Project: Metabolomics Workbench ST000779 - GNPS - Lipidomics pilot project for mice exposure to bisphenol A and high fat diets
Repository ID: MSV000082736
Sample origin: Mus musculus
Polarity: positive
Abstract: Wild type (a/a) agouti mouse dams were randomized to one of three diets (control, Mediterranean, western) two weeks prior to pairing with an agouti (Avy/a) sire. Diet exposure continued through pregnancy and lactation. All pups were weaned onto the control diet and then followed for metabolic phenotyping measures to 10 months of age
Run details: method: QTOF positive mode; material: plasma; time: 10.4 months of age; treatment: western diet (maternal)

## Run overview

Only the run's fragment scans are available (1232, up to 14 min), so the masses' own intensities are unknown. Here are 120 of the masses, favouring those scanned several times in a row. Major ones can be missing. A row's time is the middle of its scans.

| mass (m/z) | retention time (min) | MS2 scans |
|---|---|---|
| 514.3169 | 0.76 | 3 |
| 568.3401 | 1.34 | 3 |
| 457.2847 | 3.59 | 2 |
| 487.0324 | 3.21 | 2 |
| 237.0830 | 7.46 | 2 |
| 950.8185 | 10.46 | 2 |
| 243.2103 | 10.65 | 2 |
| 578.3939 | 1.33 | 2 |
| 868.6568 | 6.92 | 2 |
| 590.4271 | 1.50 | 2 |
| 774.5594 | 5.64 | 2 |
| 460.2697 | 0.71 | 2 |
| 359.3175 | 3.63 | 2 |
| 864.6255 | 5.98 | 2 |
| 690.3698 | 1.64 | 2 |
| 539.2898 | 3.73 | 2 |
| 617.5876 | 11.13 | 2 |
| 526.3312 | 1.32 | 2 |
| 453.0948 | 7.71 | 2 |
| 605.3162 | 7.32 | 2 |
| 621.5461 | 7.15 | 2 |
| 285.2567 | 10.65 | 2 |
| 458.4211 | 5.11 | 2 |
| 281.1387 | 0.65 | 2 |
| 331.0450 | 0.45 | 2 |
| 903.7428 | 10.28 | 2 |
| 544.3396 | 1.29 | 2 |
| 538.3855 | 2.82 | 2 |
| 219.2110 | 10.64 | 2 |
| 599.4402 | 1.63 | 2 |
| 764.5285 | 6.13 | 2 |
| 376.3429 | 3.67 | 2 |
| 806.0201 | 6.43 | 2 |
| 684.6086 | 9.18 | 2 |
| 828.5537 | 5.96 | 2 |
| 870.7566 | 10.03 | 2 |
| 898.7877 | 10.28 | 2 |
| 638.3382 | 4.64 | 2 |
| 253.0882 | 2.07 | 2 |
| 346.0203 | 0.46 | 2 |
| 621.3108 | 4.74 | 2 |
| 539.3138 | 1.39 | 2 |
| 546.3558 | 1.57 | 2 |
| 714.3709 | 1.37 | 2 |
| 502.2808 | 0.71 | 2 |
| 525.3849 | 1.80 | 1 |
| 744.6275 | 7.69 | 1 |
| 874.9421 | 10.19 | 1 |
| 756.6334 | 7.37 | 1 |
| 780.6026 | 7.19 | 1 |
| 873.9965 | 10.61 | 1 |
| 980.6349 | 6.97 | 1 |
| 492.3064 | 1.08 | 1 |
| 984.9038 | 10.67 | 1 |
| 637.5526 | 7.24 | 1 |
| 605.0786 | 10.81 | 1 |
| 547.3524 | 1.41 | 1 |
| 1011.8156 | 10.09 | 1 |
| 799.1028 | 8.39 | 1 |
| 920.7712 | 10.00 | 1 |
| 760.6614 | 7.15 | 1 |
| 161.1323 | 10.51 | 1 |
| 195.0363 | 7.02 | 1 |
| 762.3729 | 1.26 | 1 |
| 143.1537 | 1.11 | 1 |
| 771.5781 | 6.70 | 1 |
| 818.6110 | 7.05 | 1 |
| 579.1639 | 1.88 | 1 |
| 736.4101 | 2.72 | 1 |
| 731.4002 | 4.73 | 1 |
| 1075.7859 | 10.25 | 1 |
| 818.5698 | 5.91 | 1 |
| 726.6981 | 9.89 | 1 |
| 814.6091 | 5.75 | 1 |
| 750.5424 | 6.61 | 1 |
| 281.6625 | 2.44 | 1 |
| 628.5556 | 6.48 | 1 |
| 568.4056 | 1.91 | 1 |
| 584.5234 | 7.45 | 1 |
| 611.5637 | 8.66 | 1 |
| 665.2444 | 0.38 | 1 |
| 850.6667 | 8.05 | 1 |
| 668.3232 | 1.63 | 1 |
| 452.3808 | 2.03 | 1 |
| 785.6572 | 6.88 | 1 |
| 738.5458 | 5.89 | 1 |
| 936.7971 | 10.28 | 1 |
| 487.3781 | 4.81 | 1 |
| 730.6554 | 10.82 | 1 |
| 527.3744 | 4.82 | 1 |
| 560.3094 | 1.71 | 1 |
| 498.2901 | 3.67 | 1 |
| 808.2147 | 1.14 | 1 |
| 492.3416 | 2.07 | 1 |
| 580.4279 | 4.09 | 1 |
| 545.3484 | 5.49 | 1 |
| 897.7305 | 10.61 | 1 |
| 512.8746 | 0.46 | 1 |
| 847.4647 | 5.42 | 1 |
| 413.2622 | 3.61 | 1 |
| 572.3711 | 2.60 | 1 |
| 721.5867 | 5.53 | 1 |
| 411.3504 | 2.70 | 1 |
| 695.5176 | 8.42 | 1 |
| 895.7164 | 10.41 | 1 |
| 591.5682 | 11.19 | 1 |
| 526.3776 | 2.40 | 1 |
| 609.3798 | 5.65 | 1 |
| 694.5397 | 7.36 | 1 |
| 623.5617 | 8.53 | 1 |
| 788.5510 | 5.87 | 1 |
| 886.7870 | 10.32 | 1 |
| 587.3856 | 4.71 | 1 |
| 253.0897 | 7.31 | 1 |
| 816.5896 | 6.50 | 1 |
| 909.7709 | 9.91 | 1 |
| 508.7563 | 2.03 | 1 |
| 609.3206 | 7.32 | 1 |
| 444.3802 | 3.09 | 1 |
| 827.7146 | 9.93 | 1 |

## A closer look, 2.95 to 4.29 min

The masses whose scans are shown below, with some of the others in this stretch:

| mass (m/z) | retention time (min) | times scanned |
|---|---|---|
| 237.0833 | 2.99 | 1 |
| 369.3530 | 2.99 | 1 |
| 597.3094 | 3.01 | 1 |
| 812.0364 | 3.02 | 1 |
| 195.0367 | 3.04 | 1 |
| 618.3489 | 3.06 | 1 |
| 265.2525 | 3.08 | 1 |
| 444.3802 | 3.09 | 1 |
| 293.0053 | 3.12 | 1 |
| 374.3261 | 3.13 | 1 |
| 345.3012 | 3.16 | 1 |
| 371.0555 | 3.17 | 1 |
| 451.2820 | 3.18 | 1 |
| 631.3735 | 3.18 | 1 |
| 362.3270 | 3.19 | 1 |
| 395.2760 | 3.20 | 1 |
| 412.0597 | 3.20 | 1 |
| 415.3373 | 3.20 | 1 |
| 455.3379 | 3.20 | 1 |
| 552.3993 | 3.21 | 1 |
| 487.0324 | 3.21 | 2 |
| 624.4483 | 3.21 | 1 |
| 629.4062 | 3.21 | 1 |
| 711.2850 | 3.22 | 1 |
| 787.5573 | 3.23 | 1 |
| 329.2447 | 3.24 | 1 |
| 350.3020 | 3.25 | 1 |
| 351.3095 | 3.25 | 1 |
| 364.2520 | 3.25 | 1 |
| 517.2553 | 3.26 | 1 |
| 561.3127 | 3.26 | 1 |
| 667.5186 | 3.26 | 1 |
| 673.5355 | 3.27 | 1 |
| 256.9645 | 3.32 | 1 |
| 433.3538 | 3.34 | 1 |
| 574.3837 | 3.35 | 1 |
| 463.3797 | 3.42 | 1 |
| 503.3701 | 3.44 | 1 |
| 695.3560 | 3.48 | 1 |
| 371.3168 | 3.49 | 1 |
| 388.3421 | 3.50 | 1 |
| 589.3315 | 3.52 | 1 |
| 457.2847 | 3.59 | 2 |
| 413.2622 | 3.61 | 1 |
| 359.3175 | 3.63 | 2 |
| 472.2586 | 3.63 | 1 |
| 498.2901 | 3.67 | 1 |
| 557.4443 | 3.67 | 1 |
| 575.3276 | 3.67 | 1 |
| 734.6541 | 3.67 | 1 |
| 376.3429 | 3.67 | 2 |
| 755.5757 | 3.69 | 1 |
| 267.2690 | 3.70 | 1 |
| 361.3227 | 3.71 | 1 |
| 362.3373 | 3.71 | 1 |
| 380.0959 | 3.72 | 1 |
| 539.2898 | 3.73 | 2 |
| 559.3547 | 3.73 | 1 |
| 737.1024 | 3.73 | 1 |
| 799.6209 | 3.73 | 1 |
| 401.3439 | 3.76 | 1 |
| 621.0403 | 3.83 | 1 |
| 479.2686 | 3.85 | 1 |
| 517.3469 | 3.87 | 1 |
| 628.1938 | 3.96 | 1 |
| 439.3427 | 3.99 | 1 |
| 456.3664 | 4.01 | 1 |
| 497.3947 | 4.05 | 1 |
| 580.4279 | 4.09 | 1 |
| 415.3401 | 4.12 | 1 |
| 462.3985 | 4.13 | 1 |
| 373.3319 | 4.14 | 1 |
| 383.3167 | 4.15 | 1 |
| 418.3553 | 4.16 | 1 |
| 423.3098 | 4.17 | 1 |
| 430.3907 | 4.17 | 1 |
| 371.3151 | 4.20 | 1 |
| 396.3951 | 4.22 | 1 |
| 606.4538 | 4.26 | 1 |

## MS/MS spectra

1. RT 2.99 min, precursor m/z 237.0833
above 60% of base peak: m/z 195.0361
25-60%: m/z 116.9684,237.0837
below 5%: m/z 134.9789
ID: Likely inorganic or metal-containing ion. Confidence 0.93.

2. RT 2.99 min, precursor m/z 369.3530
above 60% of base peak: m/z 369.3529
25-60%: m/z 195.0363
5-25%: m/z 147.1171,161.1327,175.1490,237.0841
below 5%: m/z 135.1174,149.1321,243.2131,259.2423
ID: Ion formula probably C27H45+.

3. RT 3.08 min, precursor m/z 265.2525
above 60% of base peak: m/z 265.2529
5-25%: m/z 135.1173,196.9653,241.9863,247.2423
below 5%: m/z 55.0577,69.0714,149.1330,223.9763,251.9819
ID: Ion formula C18H33O+; adduct and structure open. Possibly formed in the source.

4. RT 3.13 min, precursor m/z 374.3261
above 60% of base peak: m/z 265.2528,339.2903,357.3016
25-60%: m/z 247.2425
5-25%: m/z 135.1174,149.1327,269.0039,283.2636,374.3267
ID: [M+NH4]+ of MG 18:1, C21H40O4. Confidence 0.90.
Peak assignments:
- 135.1174: C10H15+
- 149.1327: C11H17+
- 247.2425: C18H31+
- 265.2528: C18H33O+
- 283.2636: C18H35O2+
- 339.2903: C21H39O3+
- 357.3016: C21H41O4+
- 374.3267: C21H44NO4+ precursor

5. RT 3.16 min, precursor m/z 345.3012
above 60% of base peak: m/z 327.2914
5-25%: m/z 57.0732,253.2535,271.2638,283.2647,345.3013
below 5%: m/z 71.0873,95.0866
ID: Ion formula C20H41O4+; adduct and structure open. Confidence 1.00.
Peak assignments:
- 95.0866: C7H11+
- 253.2535: C17H33O+
- 271.2638: C17H35O2+
- 283.2647: C18H35O2+
- 327.2914: C20H39O3+
- 345.3013: C20H41O4+ precursor

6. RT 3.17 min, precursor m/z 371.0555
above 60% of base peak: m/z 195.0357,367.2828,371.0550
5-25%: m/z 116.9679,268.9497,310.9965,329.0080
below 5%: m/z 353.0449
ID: Likely metal adduct ion. This scan alone may not settle the call. Confidence 0.72.

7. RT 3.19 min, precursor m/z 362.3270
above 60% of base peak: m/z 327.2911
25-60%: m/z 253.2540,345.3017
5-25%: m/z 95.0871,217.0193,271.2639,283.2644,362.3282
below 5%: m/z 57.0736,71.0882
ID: Likely the lipid MG 17:0 (C20H40O4, [M+NH4]+). Confidence 0.83.
Peak assignments:
- 253.2540: C17H33O+
- 271.2639: C17H35O2+
- 283.2644: C18H35O2+
- 327.2911: C20H39O3+
- 345.3017: C20H41O4+
- 362.3282: C20H44NO4+ precursor

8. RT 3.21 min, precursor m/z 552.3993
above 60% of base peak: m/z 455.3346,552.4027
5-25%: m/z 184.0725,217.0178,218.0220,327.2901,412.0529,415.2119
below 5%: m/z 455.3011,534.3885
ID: Ion formula probably C28H59NO7P+. This scan alone may not settle the call.

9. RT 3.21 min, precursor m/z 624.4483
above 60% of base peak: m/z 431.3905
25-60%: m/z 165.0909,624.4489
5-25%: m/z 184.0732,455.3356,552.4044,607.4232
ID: Ion formula C35H62NO8+; adduct and structure open. Confidence 1.00. Class: Prenol lipids.
Peak assignments:
- 165.0909: C10H13O2+
- 431.3905: C29H51O2+
- 455.3356: C26H47O6+
- 552.4044: C35H54NO4+
- 607.4232: C35H59O8+
- 624.4489: C35H62NO8+ precursor

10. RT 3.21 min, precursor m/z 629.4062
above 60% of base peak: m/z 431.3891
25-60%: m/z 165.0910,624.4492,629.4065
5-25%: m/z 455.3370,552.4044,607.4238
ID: Ion C35H58NaO8+, likely [M+Na]+ of C35H58O8; structure open. Confidence 0.91. Class: Prenol lipids. This ion alone may not settle the call.
Peak assignments:
- 165.0910: C10H13O2+
- 629.4065: C35H58NaO8+ precursor

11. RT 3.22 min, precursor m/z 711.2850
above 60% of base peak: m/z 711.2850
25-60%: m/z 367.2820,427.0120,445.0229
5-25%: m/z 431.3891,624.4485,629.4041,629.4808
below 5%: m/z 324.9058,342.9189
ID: Ion formula probably C32H48NaO16+. Confidence 0.68.
Peak assignments:
- 367.2820: C20H40NaO4+
- 427.0120: C14H12NaO14+
- 445.0229: C14H14NaO15+
- 711.2850: C32H48NaO16+ precursor

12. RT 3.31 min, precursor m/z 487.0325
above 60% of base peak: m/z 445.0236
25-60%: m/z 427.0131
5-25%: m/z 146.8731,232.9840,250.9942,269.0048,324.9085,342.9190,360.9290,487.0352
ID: Losses from the precursor: C2H2O to 445.0236, C2H4O2 to 427.0131. Formula candidates: C11H20O19P+ 0.09.

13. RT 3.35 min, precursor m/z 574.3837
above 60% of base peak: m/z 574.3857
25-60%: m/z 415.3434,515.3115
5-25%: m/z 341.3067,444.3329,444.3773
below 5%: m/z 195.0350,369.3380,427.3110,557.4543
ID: A weak lead: LPC 20:0 or its isomer PC O-20:0, C28H58NO7P, [M+Na]+. Confidence 0.58.
Peak assignments:
- 341.3067: C21H41O3+
- 369.3380: C23H45O3+
- 515.3115: C25H49NaO7P+
- 574.3857: C28H58NNaO7P+ precursor

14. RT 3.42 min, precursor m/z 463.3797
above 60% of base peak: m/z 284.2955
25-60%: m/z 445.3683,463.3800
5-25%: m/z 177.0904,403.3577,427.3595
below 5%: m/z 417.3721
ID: Ion formula C29H51O4+; adduct and structure open. This scan alone may not settle the call. Some main peaks are unassigned, so the spectrum may be mixed.

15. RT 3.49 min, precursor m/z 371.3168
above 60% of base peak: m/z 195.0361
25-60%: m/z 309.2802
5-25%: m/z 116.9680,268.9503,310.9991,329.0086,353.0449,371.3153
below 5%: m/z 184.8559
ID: Ion formula C22H43O4+; adduct and structure open. This ion alone may not settle the call. Some main peaks are unassigned, so the spectrum may be mixed.

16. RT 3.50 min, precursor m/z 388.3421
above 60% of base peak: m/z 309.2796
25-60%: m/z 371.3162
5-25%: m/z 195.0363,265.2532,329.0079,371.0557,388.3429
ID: Tentatively 2-(2-hydroxyethoxy)ethyl (Z)-octadec-9-enoate, CCCCCCCCC=CCCCCCCCC(=O)OCCOCCO or a related isomer (C22H42O4, [M+NH4]+). Confidence 0.57.
Peak assignments:
- 309.2796: C20H37O2+
- 371.3162: C22H43O4+
- 388.3429: C22H46NO4+ precursor

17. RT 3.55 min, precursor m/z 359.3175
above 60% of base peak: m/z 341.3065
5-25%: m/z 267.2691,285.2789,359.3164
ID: Ion formula C21H43O4+; adduct and structure open. Confidence 1.00. Class: Glycerolipids.
Peak assignments:
- 267.2691: C18H35O+
- 285.2789: C18H37O2+
- 341.3065: C21H41O3+
- 359.3164: C21H43O4+ precursor

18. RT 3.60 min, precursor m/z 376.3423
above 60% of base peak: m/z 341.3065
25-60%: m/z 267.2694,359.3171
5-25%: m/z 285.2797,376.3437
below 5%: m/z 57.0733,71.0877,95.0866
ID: Ion C21H46NO4+, likely [M+NH4]+ of C21H42O4; structure open. Confidence 1.00. Class: Glycerolipids.
Peak assignments:
- 95.0866: C7H11+
- 267.2694: C18H35O+
- 285.2797: C18H37O2+
- 341.3065: C21H41O3+
- 359.3171: C21H43O4+
- 376.3437: C21H46NO4+ precursor

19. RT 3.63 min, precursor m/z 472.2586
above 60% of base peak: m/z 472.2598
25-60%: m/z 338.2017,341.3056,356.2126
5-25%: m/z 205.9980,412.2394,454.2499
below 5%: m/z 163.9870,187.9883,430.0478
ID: Losses from the precursor: H2O to 454.2499, C2H4O2 to 412.2394.

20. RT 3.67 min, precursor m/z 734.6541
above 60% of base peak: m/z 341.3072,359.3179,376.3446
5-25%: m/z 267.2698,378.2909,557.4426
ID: Appears at about the same time as scan 18, and together they fit one molecule, C21H42O4, as [M+NH4]+ there and [2M+NH4]+ here. A weak lead: MG 18:0, C21H42O4, [2M+NH4]+. This ion alone may not settle the call. Confidence 0.53.
Peak assignments:
- 267.2698: C18H35O+
- 341.3072: C21H41O3+
- 359.3179: C21H43O4+
- 376.3446: C21H46NO4+

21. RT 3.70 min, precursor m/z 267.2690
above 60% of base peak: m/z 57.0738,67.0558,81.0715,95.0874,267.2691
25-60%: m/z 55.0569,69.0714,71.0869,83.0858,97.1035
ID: Ion formula probably C18H35O+. Possibly formed in the source. Some main peaks are unassigned, so the spectrum may be mixed.

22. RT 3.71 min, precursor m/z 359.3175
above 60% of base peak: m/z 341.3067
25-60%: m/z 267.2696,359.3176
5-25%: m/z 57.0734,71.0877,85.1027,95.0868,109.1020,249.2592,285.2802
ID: Comes out with scan 20, and the two masses fit one molecule, C21H42O4, as [2M+NH4]+ there and [M+H]+ here. Level 3: C21H42O4 | [M+H]+ | MG 18:0 or isomer.
Peak assignments:
- 95.0868: C7H11+
- 109.1020: C8H13+
- 249.2592: C18H33+
- 267.2696: C18H35O+
- 285.2802: C18H37O2+
- 341.3067: C21H41O3+
- 359.3176: C21H43O4+ precursor

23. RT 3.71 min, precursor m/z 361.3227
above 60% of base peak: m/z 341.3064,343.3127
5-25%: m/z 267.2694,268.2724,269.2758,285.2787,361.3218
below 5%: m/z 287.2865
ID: A weak lead: MG 18:0, C21H42O4, [M+H]+. The selected precursor is its M+2 isotope peak. Confidence 0.70.

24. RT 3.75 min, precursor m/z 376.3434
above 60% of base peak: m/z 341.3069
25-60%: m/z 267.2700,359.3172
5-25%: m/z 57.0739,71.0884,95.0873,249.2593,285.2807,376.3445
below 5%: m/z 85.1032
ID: Appears at about the same time as scan 20, and the two masses fit one molecule, C21H42O4, as [2M+NH4]+ there and [M+NH4]+ here. So this ion is probably C21H46NO4+.
Peak assignments:
- 249.2593: C18H33+
- 267.2700: C18H35O+
- 285.2807: C18H37O2+
- 341.3069: C21H41O3+
- 359.3172: C21H43O4+
- 376.3445: C21H46NO4+ precursor

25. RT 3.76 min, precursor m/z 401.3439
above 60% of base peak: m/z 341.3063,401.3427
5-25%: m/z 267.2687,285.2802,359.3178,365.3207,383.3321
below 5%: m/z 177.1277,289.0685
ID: Ion formula probably C27H45O2+.

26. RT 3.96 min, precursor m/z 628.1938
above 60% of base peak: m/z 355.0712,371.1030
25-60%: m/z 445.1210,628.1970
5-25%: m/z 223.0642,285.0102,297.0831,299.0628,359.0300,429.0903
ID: Likely siloxane background ion. Confidence 0.95.

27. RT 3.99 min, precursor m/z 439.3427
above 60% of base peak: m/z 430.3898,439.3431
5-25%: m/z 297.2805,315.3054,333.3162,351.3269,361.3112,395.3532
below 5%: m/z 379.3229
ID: Ion formula C26H47O5+; adduct and structure open. This scan alone may not settle the call.

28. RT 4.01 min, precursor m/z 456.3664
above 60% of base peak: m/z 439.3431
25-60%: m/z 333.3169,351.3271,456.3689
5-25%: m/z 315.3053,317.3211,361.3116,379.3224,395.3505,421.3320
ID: Ion C26H50NO5+, likely [M+NH4]+ of C26H46O5; structure open. Confidence 0.98.
Peak assignments:
- 315.3053: C23H39+
- 317.3211: C23H41+
- 333.3169: C23H41O+
- 351.3271: C23H43O2+
- 361.3116: C24H41O2+
- 379.3224: C24H43O3+
- 395.3505: C25H47O3+
- 421.3320: C26H45O4+
- 439.3431: C26H47O5+
- 456.3689: C26H50NO5+ precursor
Candidates for C26H46O5 [M+NH4]+, with the chance of each:
- CCCCCCCCCCCCCCCCCC=C1CC(CO)(COC(C)=O)OC1=O 46%
- none of these 54%

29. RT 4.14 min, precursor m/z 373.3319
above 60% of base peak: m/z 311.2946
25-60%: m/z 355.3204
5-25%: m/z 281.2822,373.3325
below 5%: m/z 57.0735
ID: Ion C22H45O4+, likely [M+H]+ of C22H44O4; structure open. Confidence 0.95.
Peak assignments:
- 311.2946: C20H39O2+
- 355.3204: C22H43O3+
- 373.3325: C22H45O4+ precursor

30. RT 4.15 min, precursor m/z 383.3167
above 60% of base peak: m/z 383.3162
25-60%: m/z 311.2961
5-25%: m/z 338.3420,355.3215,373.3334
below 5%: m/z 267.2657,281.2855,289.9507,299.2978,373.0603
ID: Ion formula probably C23H43O4+. Confidence 0.53.
Peak assignments:
- 281.2855: C19H37O+
- 311.2961: C20H39O2+
- 355.3215: C22H43O3+
- 383.3162: C23H43O4+ precursor

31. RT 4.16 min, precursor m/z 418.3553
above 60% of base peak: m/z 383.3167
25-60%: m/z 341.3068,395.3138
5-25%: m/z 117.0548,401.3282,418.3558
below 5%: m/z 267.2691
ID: Ion C23H48NO5+, likely [M+NH4]+ of C23H44O5; structure open. Confidence 0.96.
Peak assignments:
- 117.0548: C5H9O3+
- 267.2691: C18H35O+
- 341.3068: C21H41O3+
- 383.3167: C23H43O4+
- 401.3282: C23H45O5+
- 418.3558: C23H48NO5+ precursor

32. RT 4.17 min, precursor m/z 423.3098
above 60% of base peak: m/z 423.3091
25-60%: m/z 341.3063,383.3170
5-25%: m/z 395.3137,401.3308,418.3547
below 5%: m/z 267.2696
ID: Elutes with scan 31, and together they fit one molecule, C23H44O5, as [M+NH4]+ there and [M+Na]+ here. So this ion is probably C23H44NaO5+.
Peak assignments:
- 267.2696: C18H35O+
- 341.3063: C21H41O3+
- 395.3137: C22H44NaO4+
- 423.3091: C23H44NaO5+ precursor

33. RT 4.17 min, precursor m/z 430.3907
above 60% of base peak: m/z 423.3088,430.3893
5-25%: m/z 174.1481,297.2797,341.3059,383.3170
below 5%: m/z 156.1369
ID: Ion formula probably C25H52NO4+.

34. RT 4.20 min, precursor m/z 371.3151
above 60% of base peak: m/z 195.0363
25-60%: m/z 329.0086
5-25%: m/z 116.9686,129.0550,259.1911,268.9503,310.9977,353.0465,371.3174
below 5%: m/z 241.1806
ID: Ion formula probably C22H43O4+. The call may need more than this one scan. Some main peaks are unassigned, so the spectrum may be mixed.

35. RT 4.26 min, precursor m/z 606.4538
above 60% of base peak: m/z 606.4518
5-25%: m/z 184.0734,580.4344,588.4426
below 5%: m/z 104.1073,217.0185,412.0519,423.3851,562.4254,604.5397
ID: [M+H]+ of LPC 24:1, C32H64NO7P (rule-based lipid annotation).
Peak assignments:
- 104.1073: C5H14NO+
- 184.0734: C5H15NO4P+
- 423.3851: C27H51O3+
- 562.4254: C30H61NO6P+
- 580.4344: C30H63NO7P+
- 588.4426: C32H63NO6P+
- 606.4518: C32H65NO7P+ precursor

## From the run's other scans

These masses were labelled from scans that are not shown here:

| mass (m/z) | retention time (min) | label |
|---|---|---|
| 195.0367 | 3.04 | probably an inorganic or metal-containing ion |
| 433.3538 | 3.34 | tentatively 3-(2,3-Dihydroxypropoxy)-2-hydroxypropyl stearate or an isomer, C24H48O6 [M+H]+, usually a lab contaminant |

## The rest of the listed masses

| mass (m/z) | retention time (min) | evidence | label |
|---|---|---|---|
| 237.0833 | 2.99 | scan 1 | probably an inorganic or metal-containing ion |
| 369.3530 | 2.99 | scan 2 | tentatively C27H45+ |
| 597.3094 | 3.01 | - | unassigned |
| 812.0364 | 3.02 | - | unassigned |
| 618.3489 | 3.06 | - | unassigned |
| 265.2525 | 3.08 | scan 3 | probably C18H33O+ |
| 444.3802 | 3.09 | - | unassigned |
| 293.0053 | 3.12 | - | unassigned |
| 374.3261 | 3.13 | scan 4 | MG 18:1, C21H40O4 [M+NH4]+ |
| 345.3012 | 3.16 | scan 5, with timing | probably [M+H]+ of the molecule that gives 362.3270 (likely MG 17:0) |
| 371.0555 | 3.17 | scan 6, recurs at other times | probably a metal adduct ion (perhaps background, or a peak's tail) |
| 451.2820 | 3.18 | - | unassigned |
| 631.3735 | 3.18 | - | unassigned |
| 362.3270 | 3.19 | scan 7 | likely MG 17:0, C20H40O4 [M+NH4]+ |
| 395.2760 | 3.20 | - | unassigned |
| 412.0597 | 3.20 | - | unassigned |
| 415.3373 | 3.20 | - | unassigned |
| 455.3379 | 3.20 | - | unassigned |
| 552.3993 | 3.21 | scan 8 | tentatively C28H59NO7P+ |
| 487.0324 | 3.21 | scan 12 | unassigned |
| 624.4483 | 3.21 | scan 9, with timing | probably [M+NH4]+ of the molecule that gives 629.4062 (C35H58O8) |
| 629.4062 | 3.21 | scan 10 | probably C35H58O8 [M+Na]+ |
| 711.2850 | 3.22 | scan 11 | tentatively C32H48NaO16+ |
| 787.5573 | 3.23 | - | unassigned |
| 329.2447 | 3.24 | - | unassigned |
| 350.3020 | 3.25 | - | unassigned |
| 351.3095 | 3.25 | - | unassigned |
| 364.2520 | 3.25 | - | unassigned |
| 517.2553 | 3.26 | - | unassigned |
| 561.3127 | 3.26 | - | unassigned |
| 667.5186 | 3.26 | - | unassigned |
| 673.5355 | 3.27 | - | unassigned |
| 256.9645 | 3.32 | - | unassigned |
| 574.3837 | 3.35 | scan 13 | tentatively LPC 20:0 or its isomer PC O-20:0, C28H58NO7P [M+Na]+ |
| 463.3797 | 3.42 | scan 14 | probably C29H51O4+ (the spectrum may be mixed) |
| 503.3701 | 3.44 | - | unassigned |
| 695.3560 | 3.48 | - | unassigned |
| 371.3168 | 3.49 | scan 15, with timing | probably [M+H]+ of the molecule that gives 388.3421 (C22H42O4), usually a lab contaminant |
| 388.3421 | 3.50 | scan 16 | tentatively 2-(2-hydroxyethoxy)ethyl (Z)-octadec-9-enoate or an isomer, C22H42O4 [M+NH4]+, usually a lab contaminant |
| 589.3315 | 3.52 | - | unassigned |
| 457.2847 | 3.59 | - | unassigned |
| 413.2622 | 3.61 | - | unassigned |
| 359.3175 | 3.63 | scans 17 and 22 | tentatively MG 18:0 or an isomer, C21H42O4 [M+H]+ |
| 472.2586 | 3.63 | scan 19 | unassigned |
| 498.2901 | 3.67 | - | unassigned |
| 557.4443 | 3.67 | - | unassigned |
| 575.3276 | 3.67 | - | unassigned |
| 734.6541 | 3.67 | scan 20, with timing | probably [2M+NH4]+ of the molecule that gives 359.3175 (tentatively MG 18:0 or an isomer) |
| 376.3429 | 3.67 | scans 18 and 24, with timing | probably [M+NH4]+ of the molecule that gives 359.3175 (tentatively MG 18:0 or an isomer) |
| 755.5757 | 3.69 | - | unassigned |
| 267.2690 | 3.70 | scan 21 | tentatively C18H35O+ (the spectrum may be mixed) |
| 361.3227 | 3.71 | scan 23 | perhaps an isotope peak of C21H43O4+ |
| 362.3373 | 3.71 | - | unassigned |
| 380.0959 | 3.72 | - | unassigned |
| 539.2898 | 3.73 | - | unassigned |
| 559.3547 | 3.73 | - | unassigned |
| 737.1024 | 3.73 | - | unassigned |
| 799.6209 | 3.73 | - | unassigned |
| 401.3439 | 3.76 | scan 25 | tentatively C27H45O2+ |
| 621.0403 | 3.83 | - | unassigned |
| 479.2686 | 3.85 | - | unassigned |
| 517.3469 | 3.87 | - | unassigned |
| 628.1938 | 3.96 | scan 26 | probably a siloxane background ion |
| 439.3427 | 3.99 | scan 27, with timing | probably [M+H]+ of the molecule that gives 456.3664 (C26H46O5) |
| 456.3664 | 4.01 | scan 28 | probably C26H46O5 [M+NH4]+ |
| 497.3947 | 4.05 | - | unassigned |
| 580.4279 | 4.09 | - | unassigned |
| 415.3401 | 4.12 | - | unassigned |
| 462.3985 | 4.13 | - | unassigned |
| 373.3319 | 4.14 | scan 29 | probably C22H44O4 [M+H]+ |
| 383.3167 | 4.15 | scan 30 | tentatively C23H43O4+ |
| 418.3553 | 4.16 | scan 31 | probably C23H44O5 [M+NH4]+ |
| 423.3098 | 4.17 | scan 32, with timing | probably [M+Na]+ of the molecule that gives 418.3553 (C23H44O5) |
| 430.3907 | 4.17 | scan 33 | tentatively C25H52NO4+ |
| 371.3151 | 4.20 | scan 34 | tentatively C22H43O4+ (the spectrum may be mixed) |
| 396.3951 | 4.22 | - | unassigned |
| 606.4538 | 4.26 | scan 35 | LPC 24:1, C32H64NO7P [M+H]+ |

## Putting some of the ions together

- At 3.19 min, 2 masses probably come from one molecule, likely MG 17:0 (C20H40O4): 362.3270 [M+NH4]+ and 345.3012 [M+H]+.
- At 3.21 min, 2 masses probably come from one molecule, C35H58O8: 629.4062 [M+Na]+ and 624.4483 [M+NH4]+.
- At 3.50 min, 2 masses probably come from one molecule, tentatively 2-(2-hydroxyethoxy)ethyl (Z)-octadec-9-enoate or an isomer (C22H42O4), usually a lab contaminant: 388.3421 [M+NH4]+ and 371.3168 [M+H]+.
- At 3.63 min, 3 masses probably come from one molecule, tentatively MG 18:0 or an isomer (C21H42O4): 359.3175 [M+H]+, 376.3429 [M+NH4]+ and 734.6541 [2M+NH4]+.
- At 4.01 min, 2 masses probably come from one molecule, C26H46O5: 456.3664 [M+NH4]+ and 439.3427 [M+H]+.
- At 4.16 min, 2 masses probably come from one molecule, C23H44O5: 418.3553 [M+NH4]+ and 423.3098 [M+Na]+.